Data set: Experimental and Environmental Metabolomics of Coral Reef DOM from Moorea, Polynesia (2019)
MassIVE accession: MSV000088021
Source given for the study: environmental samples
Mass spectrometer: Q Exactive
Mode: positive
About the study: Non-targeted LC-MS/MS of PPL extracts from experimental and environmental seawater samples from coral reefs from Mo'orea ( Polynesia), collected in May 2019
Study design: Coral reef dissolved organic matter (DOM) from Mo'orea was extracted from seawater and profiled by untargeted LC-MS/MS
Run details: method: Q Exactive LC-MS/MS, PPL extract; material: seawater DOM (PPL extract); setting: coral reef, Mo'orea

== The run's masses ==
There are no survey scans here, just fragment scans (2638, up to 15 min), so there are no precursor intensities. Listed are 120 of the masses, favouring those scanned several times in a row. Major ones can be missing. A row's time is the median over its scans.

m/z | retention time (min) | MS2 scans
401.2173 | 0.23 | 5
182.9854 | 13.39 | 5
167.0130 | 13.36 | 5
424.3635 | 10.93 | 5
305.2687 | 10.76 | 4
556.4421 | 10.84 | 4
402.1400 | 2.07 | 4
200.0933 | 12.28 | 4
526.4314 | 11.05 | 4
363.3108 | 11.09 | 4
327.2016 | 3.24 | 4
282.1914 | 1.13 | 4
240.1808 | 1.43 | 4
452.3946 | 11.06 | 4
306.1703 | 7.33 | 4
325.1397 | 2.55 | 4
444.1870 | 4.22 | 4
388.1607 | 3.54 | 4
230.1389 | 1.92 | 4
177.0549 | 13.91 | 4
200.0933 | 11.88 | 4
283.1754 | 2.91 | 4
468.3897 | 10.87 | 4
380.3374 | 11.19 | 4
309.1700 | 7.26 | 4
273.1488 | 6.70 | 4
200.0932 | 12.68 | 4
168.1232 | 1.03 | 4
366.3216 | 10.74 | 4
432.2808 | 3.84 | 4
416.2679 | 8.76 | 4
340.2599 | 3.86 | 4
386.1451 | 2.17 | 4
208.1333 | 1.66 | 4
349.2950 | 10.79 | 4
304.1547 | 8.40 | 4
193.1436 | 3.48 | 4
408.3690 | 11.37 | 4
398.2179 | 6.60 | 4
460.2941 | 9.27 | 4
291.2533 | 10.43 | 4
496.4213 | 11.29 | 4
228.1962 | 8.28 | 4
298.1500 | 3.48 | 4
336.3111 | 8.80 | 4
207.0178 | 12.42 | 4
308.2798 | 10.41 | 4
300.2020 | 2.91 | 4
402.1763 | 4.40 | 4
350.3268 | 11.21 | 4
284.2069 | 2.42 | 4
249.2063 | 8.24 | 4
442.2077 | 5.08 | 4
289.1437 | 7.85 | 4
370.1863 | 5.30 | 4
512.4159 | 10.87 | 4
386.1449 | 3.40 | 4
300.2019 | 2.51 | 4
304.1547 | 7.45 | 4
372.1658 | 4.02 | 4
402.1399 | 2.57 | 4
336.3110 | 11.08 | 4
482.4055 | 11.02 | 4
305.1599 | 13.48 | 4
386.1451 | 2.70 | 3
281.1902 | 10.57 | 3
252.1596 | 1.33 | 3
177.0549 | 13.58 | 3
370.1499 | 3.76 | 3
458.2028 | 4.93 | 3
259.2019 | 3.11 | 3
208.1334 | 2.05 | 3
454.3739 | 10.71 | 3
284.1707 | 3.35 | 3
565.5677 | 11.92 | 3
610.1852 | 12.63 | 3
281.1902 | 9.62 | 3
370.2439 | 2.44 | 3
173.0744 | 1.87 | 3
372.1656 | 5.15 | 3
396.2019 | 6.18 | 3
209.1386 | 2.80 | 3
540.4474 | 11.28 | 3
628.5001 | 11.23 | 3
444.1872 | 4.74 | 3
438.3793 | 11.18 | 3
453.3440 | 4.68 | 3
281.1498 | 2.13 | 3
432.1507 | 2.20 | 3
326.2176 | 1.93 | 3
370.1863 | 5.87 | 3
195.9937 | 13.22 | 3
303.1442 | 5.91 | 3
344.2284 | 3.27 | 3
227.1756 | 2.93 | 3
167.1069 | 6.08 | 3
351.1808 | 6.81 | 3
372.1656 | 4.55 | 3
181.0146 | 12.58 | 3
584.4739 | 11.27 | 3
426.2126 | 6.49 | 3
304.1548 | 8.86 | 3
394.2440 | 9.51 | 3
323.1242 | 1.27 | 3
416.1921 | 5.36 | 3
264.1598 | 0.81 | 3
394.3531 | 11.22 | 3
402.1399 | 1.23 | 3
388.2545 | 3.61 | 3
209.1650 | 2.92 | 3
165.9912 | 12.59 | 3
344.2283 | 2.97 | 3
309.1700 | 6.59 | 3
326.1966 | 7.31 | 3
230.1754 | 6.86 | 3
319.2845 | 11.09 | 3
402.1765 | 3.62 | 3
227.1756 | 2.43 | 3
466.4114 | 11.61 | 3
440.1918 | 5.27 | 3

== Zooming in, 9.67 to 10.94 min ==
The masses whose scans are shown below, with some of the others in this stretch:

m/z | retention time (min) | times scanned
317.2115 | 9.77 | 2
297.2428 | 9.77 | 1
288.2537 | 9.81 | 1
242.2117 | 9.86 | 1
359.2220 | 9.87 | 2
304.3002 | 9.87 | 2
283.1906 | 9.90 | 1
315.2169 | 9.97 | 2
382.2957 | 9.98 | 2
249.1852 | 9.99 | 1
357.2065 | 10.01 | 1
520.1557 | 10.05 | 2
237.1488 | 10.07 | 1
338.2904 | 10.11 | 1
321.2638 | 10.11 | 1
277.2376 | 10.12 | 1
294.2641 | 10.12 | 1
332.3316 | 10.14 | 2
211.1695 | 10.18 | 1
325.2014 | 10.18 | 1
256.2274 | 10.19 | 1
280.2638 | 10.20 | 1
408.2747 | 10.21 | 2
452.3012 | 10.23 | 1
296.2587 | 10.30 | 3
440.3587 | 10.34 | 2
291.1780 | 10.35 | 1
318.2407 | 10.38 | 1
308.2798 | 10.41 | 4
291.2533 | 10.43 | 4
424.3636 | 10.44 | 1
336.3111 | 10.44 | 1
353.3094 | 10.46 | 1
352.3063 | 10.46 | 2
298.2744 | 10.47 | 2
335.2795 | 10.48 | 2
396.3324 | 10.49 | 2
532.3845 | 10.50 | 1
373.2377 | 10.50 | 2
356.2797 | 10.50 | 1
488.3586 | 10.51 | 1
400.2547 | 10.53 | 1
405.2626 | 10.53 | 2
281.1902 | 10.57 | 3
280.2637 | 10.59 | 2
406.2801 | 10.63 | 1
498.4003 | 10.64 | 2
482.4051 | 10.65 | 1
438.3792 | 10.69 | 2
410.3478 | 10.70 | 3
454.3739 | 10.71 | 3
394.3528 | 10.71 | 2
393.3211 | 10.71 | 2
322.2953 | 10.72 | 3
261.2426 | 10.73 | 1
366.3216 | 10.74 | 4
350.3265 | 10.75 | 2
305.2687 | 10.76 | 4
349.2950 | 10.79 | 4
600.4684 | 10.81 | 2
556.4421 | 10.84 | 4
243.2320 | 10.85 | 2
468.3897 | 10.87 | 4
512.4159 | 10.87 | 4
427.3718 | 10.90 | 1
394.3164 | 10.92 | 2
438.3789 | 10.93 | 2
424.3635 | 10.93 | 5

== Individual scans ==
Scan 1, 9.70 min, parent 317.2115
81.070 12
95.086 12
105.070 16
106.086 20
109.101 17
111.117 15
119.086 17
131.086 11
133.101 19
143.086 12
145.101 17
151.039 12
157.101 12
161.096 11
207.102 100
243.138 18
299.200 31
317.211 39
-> Composition C20H29O3+; not identified further.

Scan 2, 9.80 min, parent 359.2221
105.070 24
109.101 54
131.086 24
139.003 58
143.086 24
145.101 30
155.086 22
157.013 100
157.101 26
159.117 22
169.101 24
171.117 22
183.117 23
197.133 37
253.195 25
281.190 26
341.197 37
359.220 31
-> Composition C22H31O4+; not identified further.

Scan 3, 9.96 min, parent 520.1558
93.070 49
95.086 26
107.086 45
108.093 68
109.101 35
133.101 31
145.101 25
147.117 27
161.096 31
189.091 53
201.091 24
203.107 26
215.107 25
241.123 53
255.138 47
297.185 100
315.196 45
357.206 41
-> By mass alone: 147.117 C11H15+, 133.101 C10H13+, 109.101 C8H13+, 107.086 C8H11+, 93.070 C7H9+. Formula candidates: C26H31ClNO6S+ 0.08.

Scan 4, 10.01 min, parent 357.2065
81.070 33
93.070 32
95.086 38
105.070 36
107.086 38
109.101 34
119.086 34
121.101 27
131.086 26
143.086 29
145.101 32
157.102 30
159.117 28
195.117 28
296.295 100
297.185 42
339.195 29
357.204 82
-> Precursor loses C2H4O2 to 297.185. Composition C22H29O4+; not identified further.

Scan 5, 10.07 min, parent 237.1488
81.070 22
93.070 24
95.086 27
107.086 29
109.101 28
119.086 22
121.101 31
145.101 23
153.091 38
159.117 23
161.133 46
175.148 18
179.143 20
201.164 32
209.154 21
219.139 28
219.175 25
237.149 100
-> Composition C14H21O3+; not identified further.

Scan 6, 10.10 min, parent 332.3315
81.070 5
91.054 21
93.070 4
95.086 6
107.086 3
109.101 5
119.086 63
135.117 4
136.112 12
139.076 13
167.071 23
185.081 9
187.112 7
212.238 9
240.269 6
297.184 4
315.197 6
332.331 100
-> Composition C23H42N+; not identified further. Class: Benzene and substituted derivatives.

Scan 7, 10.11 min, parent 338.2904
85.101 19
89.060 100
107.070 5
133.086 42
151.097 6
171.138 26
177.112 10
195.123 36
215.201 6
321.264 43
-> Ion C17H40NO5+, likely [M+NH4]+ of C17H36O5; structure open. Class: Organooxygen compounds.
Possible structures for C17H36O5 [M+NH4]+ (probability): 2-[2-[2-(2-nonoxyethoxy)ethoxy]ethoxy]ethanol, CCCCCCCCCOCCOCCOCCOCCO 34% | 2-[2-[2-[2-(7-methyloctoxy)ethoxy]ethoxy]ethoxy]ethanol, CC(C)CCCCCCOCCOCCOCCOCCO 6% | other 60%

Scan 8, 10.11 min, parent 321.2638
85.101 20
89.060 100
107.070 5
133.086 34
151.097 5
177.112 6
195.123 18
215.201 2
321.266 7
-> Comes out with scan 7, and the two masses fit one molecule, C17H36O5, as [M+NH4]+ there and [M+H]+ here. So this ion is probably C17H37O5+.

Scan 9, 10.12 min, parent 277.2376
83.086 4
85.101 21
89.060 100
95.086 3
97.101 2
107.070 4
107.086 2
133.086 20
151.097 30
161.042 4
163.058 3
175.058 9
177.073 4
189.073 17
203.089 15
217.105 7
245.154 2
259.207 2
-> Likely 2-[2-(2-nonoxyethoxy)ethoxy]ethanol, CCCCCCCCCOCCOCCOCCO (C15H32O4, [M+H]+). Class: Organooxygen compounds.
Possible structures for C15H32O4 [M+H]+ (probability): 2-[2-(2-nonoxyethoxy)ethoxy]ethanol, CCCCCCCCCOCCOCCOCCO 71% | 2-[2-[2-(2-methyloctoxy)ethoxy]ethoxy]ethanol, CCCCCCC(C)COCCOCCOCCO 3% | other 26%

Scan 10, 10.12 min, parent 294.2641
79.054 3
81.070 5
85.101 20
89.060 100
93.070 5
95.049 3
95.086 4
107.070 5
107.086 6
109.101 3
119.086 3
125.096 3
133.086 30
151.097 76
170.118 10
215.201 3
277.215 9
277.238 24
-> Appears at about the same time as scan 9, and together they fit one molecule, C15H32O4, as [M+H]+ there and [M+NH4]+ here. The ion is then C15H36NO4+.
Possible structures for C15H32O4 [M+NH4]+ (probability): 2-[2-(2-nonoxyethoxy)ethoxy]ethanol, CCCCCCCCCOCCOCCOCCO 45% | 2-[2-[2-(7-methyloctoxy)ethoxy]ethoxy]ethanol, CC(C)CCCCCCOCCOCCOCCO 4% | other 51%

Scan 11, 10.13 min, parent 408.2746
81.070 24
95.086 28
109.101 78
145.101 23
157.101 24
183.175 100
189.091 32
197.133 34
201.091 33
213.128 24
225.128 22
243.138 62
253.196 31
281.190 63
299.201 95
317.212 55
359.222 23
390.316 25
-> Ion C23H38NO5+, likely [M+NH4]+ of C23H34O5; structure open.

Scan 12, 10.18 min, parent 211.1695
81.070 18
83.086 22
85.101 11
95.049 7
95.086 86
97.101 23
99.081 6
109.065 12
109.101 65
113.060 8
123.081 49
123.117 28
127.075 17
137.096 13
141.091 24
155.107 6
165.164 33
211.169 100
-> Ion C13H23O2+, likely [M+H]+ of C13H22O2; structure open.

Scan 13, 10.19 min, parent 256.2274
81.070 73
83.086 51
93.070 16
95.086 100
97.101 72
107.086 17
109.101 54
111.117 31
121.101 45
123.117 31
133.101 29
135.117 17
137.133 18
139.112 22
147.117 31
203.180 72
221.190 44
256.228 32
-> Composition C15H30NO2+; not identified further.

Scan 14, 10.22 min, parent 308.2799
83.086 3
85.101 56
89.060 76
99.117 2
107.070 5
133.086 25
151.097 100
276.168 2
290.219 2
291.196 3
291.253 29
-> Precursor loses NH3 to 291.253. [M+NH4]+ of C16H34O4; a weak lead is 2-[2-(2-decoxyethoxy)ethoxy]ethanol, CCCCCCCCCCOCCOCCOCCO or something close to it. Class: Organooxygen compounds.

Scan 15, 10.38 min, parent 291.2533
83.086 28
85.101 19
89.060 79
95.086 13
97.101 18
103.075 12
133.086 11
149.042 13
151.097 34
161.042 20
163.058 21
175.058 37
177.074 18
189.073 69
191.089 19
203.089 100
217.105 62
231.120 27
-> Appears at about the same time as scan 14, and together they fit one molecule, C16H34O4, as [M+NH4]+ there and [M+H]+ here. The ion is then C16H35O4+.

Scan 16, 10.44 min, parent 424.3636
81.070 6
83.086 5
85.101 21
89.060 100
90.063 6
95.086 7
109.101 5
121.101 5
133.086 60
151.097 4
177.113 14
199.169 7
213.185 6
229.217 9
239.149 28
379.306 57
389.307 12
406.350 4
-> Precursor loses C2H7N to 379.306. [M+NH4]+ of C22H46O6; a weak lead is Laureth-5, CCCCCCCCCCCCOCCOCCOCCOCCOCCO or something close to it. Class: Organooxygen compounds.

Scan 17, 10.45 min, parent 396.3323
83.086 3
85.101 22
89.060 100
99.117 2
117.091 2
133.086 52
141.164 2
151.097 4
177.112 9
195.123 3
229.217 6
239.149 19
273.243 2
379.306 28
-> Precursor loses NH3 to 379.306. [M+NH4]+ of C20H42O6; a weak lead is 2-[2-[2-[2-(2-decoxyethoxy)ethoxy]ethoxy]ethoxy]ethanol, CCCCCCCCCCOCCOCCOCCOCCOCCO or something close to it. Class: Organooxygen compounds.

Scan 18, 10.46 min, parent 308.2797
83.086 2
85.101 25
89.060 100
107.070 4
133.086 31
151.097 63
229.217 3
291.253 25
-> Precursor loses NH3 to 291.253. [M+NH4]+ of C16H34O4; a weak lead is 2-[2-(2-decoxyethoxy)ethoxy]ethanol, CCCCCCCCCCOCCOCCOCCO or something close to it. Class: Organooxygen compounds.

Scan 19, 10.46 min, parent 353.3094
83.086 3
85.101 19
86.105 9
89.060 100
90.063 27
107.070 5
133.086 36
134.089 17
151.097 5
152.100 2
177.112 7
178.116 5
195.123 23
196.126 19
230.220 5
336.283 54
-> Precursor loses NH3 to 336.283. Ion C18H42NO5+, likely [M+NH4]+ of C18H38O5; structure open. Class: Organooxygen compounds. What was isolated is the M+1 isotope of that ion.

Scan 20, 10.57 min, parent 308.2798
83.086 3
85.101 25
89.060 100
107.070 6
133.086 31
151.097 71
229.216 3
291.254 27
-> Precursor loses NH3 to 291.254. [M+NH4]+ of C16H34O4; a weak lead is 2-[2-(2-decoxyethoxy)ethoxy]ethanol, CCCCCCCCCCOCCOCCOCCO or something close to it. Class: Organooxygen compounds.

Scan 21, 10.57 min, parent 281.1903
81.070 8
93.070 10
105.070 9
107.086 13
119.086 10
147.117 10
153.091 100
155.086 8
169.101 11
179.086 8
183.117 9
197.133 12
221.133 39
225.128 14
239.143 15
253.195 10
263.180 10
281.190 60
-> Precursor loses CO to 253.195, C3H6 to 239.143, C4H8 to 225.128. Composition C20H25O+; not identified further.

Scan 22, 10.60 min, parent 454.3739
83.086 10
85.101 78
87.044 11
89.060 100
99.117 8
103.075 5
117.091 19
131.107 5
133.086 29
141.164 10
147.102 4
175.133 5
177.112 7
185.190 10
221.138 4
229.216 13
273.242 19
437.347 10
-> Precursor loses NH3 to 437.347. [M+NH4]+ of C23H48O7; a weak lead is CCCCCCCCCCCOCCOCCOCCOCCOCCOCCO or something close to it. Class: Organooxygen compounds.

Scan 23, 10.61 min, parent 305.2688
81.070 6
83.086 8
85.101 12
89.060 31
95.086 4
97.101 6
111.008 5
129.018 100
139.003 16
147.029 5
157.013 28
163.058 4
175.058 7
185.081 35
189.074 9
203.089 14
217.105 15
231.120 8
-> Composition C17H37O4+; not identified further. A better scan would help confirm this.

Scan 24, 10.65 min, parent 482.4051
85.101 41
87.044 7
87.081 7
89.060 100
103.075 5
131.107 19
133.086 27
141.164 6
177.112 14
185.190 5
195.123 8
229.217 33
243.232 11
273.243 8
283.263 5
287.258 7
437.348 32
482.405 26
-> Precursor loses C2H7N to 437.348. [M+NH4]+ of C25H52O7; a weak lead is CCCCCCCCCCCCCOCCOCCOCCOCCOCCOCCO or something close to it. Class: Organooxygen compounds.

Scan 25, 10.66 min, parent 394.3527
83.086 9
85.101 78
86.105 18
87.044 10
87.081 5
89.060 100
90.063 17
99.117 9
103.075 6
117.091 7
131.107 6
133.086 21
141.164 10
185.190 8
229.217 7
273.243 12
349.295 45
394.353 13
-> Precursor loses C2H7N to 349.295. Ion C21H48NO5+, likely [M+NH4]+ of C21H44O5; structure open. A better scan would help confirm this.

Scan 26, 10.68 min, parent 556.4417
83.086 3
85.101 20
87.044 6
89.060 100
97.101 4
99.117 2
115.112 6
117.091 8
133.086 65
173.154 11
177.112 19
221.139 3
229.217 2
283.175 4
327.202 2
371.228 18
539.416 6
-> [M+NH4]+ of C28H58O9; a weak lead is Octaethylene glycol monododecyl ether, CCCCCCCCCCCCOCCOCCOCCOCCOCCOCCOCCOCCO or something close to it. Class: Organooxygen compounds.

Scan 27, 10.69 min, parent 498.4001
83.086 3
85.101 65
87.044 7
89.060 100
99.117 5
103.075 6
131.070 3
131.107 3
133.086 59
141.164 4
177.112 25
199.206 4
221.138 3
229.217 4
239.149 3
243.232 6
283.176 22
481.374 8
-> [M+NH4]+ of C25H52O8; a weak lead is CCCCCCCCCCCOCCOCCOCCOCCOCCOCCOCCO or something close to it. Class: Organooxygen compounds.

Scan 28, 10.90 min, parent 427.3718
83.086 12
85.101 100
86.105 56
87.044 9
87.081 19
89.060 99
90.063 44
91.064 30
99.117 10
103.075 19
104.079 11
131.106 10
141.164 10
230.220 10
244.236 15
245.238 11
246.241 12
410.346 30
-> Precursor loses NH3 to 410.346. By mass alone: 103.075 C5H11O2+, 89.060 C4H9O2+, 87.081 C5H11O+, 85.101 C6H13+, 83.086 C6H11+. Commonly read as 89.060 (polyethylene glycol unit), though other structures fit.

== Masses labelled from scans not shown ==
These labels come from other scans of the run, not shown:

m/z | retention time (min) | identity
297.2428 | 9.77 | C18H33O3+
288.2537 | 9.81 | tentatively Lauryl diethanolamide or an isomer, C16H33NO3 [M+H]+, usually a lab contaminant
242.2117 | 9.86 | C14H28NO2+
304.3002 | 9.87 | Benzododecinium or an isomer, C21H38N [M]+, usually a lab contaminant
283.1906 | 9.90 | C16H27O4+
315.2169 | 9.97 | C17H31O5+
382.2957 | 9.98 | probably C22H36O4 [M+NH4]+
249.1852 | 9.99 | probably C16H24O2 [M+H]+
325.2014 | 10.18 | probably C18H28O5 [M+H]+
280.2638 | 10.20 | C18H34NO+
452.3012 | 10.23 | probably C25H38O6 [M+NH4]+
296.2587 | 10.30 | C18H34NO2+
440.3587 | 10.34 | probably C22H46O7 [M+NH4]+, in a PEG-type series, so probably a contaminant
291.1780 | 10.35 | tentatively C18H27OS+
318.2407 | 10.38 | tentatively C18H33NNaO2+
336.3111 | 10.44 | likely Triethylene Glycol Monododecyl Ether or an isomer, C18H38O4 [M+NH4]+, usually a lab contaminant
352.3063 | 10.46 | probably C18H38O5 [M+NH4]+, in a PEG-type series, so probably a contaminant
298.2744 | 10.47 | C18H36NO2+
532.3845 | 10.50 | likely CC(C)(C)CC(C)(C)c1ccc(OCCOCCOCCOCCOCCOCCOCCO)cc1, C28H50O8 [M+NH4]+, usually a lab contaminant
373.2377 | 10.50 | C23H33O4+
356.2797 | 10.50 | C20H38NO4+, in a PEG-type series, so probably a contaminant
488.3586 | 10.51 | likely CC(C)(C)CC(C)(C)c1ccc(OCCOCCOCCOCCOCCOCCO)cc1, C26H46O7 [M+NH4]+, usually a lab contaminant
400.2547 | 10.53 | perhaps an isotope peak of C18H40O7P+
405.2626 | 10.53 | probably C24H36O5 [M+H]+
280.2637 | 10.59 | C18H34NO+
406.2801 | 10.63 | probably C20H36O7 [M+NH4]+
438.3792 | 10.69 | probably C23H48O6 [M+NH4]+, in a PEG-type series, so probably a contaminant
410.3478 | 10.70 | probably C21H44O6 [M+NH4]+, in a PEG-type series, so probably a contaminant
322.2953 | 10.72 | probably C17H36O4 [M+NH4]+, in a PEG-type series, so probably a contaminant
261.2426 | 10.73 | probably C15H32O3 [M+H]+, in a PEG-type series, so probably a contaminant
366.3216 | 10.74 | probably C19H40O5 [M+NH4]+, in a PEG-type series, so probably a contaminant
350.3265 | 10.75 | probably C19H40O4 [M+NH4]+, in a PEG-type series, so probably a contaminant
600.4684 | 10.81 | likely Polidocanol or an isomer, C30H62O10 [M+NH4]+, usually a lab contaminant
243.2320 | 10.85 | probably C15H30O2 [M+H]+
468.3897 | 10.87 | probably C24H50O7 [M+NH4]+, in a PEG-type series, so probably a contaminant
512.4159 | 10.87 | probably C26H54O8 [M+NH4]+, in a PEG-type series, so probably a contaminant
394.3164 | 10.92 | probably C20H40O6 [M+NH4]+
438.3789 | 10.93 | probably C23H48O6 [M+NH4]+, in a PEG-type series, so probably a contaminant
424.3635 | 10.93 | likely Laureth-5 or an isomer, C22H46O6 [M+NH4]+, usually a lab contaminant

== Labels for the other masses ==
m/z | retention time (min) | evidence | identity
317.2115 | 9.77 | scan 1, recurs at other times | C20H29O3+ (perhaps background, or a peak's tail)
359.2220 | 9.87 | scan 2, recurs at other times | C22H31O4+ (perhaps background, or a peak's tail)
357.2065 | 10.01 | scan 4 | C22H29O4+
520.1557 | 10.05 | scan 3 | unknown
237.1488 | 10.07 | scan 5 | C14H21O3+
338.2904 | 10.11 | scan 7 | probably C17H36O5 [M+NH4]+, in a PEG-type series, so probably a contaminant
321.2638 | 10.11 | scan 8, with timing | probably [M+H]+ of the molecule that gives 338.2904 (C17H36O5), in a PEG-type series, so probably a contaminant
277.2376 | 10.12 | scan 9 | likely 2-[2-(2-nonoxyethoxy)ethoxy]ethanol, C15H32O4 [M+H]+, usually a lab contaminant
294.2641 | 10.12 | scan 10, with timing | probably [M+NH4]+ of the molecule that gives 277.2376 (likely 2-[2-(2-nonoxyethoxy)ethoxy]ethanol), usually a lab contaminant
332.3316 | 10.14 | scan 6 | C23H42N+
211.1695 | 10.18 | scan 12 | probably C13H22O2 [M+H]+
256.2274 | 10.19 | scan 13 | C15H30NO2+
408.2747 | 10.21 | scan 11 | probably C23H34O5 [M+NH4]+
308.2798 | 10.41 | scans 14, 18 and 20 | tentatively 2-[2-(2-decoxyethoxy)ethoxy]ethanol or an isomer, C16H34O4 [M+NH4]+, usually a lab contaminant
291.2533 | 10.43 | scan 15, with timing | probably [M+H]+ of the molecule that gives 308.2798 (tentatively 2-[2-(2-decoxyethoxy)ethoxy]ethanol or an isomer), usually a lab contaminant
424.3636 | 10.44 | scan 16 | tentatively Laureth-5 or an isomer, C22H46O6 [M+NH4]+, usually a lab contaminant
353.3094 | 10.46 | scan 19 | perhaps an isotope peak of C18H42NO5+
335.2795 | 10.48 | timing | probably [M+H]+ of the molecule that gives 352.3063 (C18H38O5), in a PEG-type series, so probably a contaminant
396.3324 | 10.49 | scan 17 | tentatively 2-[2-[2-[2-(2-decoxyethoxy)ethoxy]ethoxy]ethoxy]ethanol or an isomer, C20H42O6 [M+NH4]+, usually a lab contaminant
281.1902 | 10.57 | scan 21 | C20H25O+
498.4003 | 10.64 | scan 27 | tentatively CCCCCCCCCCCOCCOCCOCCOCCOCCOCCOCCO or an isomer, C25H52O8 [M+NH4]+, usually a lab contaminant
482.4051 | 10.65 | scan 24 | tentatively CCCCCCCCCCCCCOCCOCCOCCOCCOCCOCCO or an isomer, C25H52O7 [M+NH4]+, usually a lab contaminant
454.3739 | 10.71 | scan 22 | tentatively CCCCCCCCCCCOCCOCCOCCOCCOCCOCCO or an isomer, C23H48O7 [M+NH4]+, usually a lab contaminant
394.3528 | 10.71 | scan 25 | probably C21H44O5 [M+NH4]+, in a PEG-type series, so probably a contaminant
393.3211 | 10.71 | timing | probably [M+H]+ of the molecule that gives 410.3478 (C21H44O6), in a PEG-type series, so probably a contaminant
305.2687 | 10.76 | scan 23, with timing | probably [M+H]+ of the molecule that gives 322.2953 (C17H36O4), in a PEG-type series, so probably a contaminant
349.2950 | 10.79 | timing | probably [M+H]+ of the molecule that gives 366.3216 (C19H40O5), in a PEG-type series, so probably a contaminant
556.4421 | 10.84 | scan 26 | tentatively Octaethylene glycol monododecyl ether or an isomer, C28H58O9 [M+NH4]+, usually a lab contaminant
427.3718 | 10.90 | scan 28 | unknown

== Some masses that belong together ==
- At 10.11 min, 2 masses probably come from one molecule, C17H36O5, in a PEG-type series, so probably a contaminant: 338.2904 [M+NH4]+ and 321.2638 [M+H]+.
- At 10.12 min, 2 masses probably come from one molecule, likely 2-[2-(2-nonoxyethoxy)ethoxy]ethanol (C15H32O4), usually a lab contaminant: 277.2376 [M+H]+ and 294.2641 [M+NH4]+.
- At 10.41 min, 2 masses probably come from one molecule, tentatively 2-[2-(2-decoxyethoxy)ethoxy]ethanol or an isomer (C16H34O4), usually a lab contaminant: 308.2798 [M+NH4]+ and 291.2533 [M+H]+.
- At 10.46 min, 2 masses probably come from one molecule, C18H38O5, in a PEG-type series, so probably a contaminant: 352.3063 [M+NH4]+ and 335.2795 [M+H]+.
- At 10.70 min, 2 masses probably come from one molecule, C21H44O6, in a PEG-type series, so probably a contaminant: 410.3478 [M+NH4]+ and 393.3211 [M+H]+.
- At 10.72 min, 2 masses probably come from one molecule, C17H36O4, in a PEG-type series, so probably a contaminant: 322.2953 [M+NH4]+ and 305.2687 [M+H]+.
- At 10.74 min, 2 masses probably come from one molecule, C19H40O5, in a PEG-type series, so probably a contaminant: 366.3216 [M+NH4]+ and 349.2950 [M+H]+.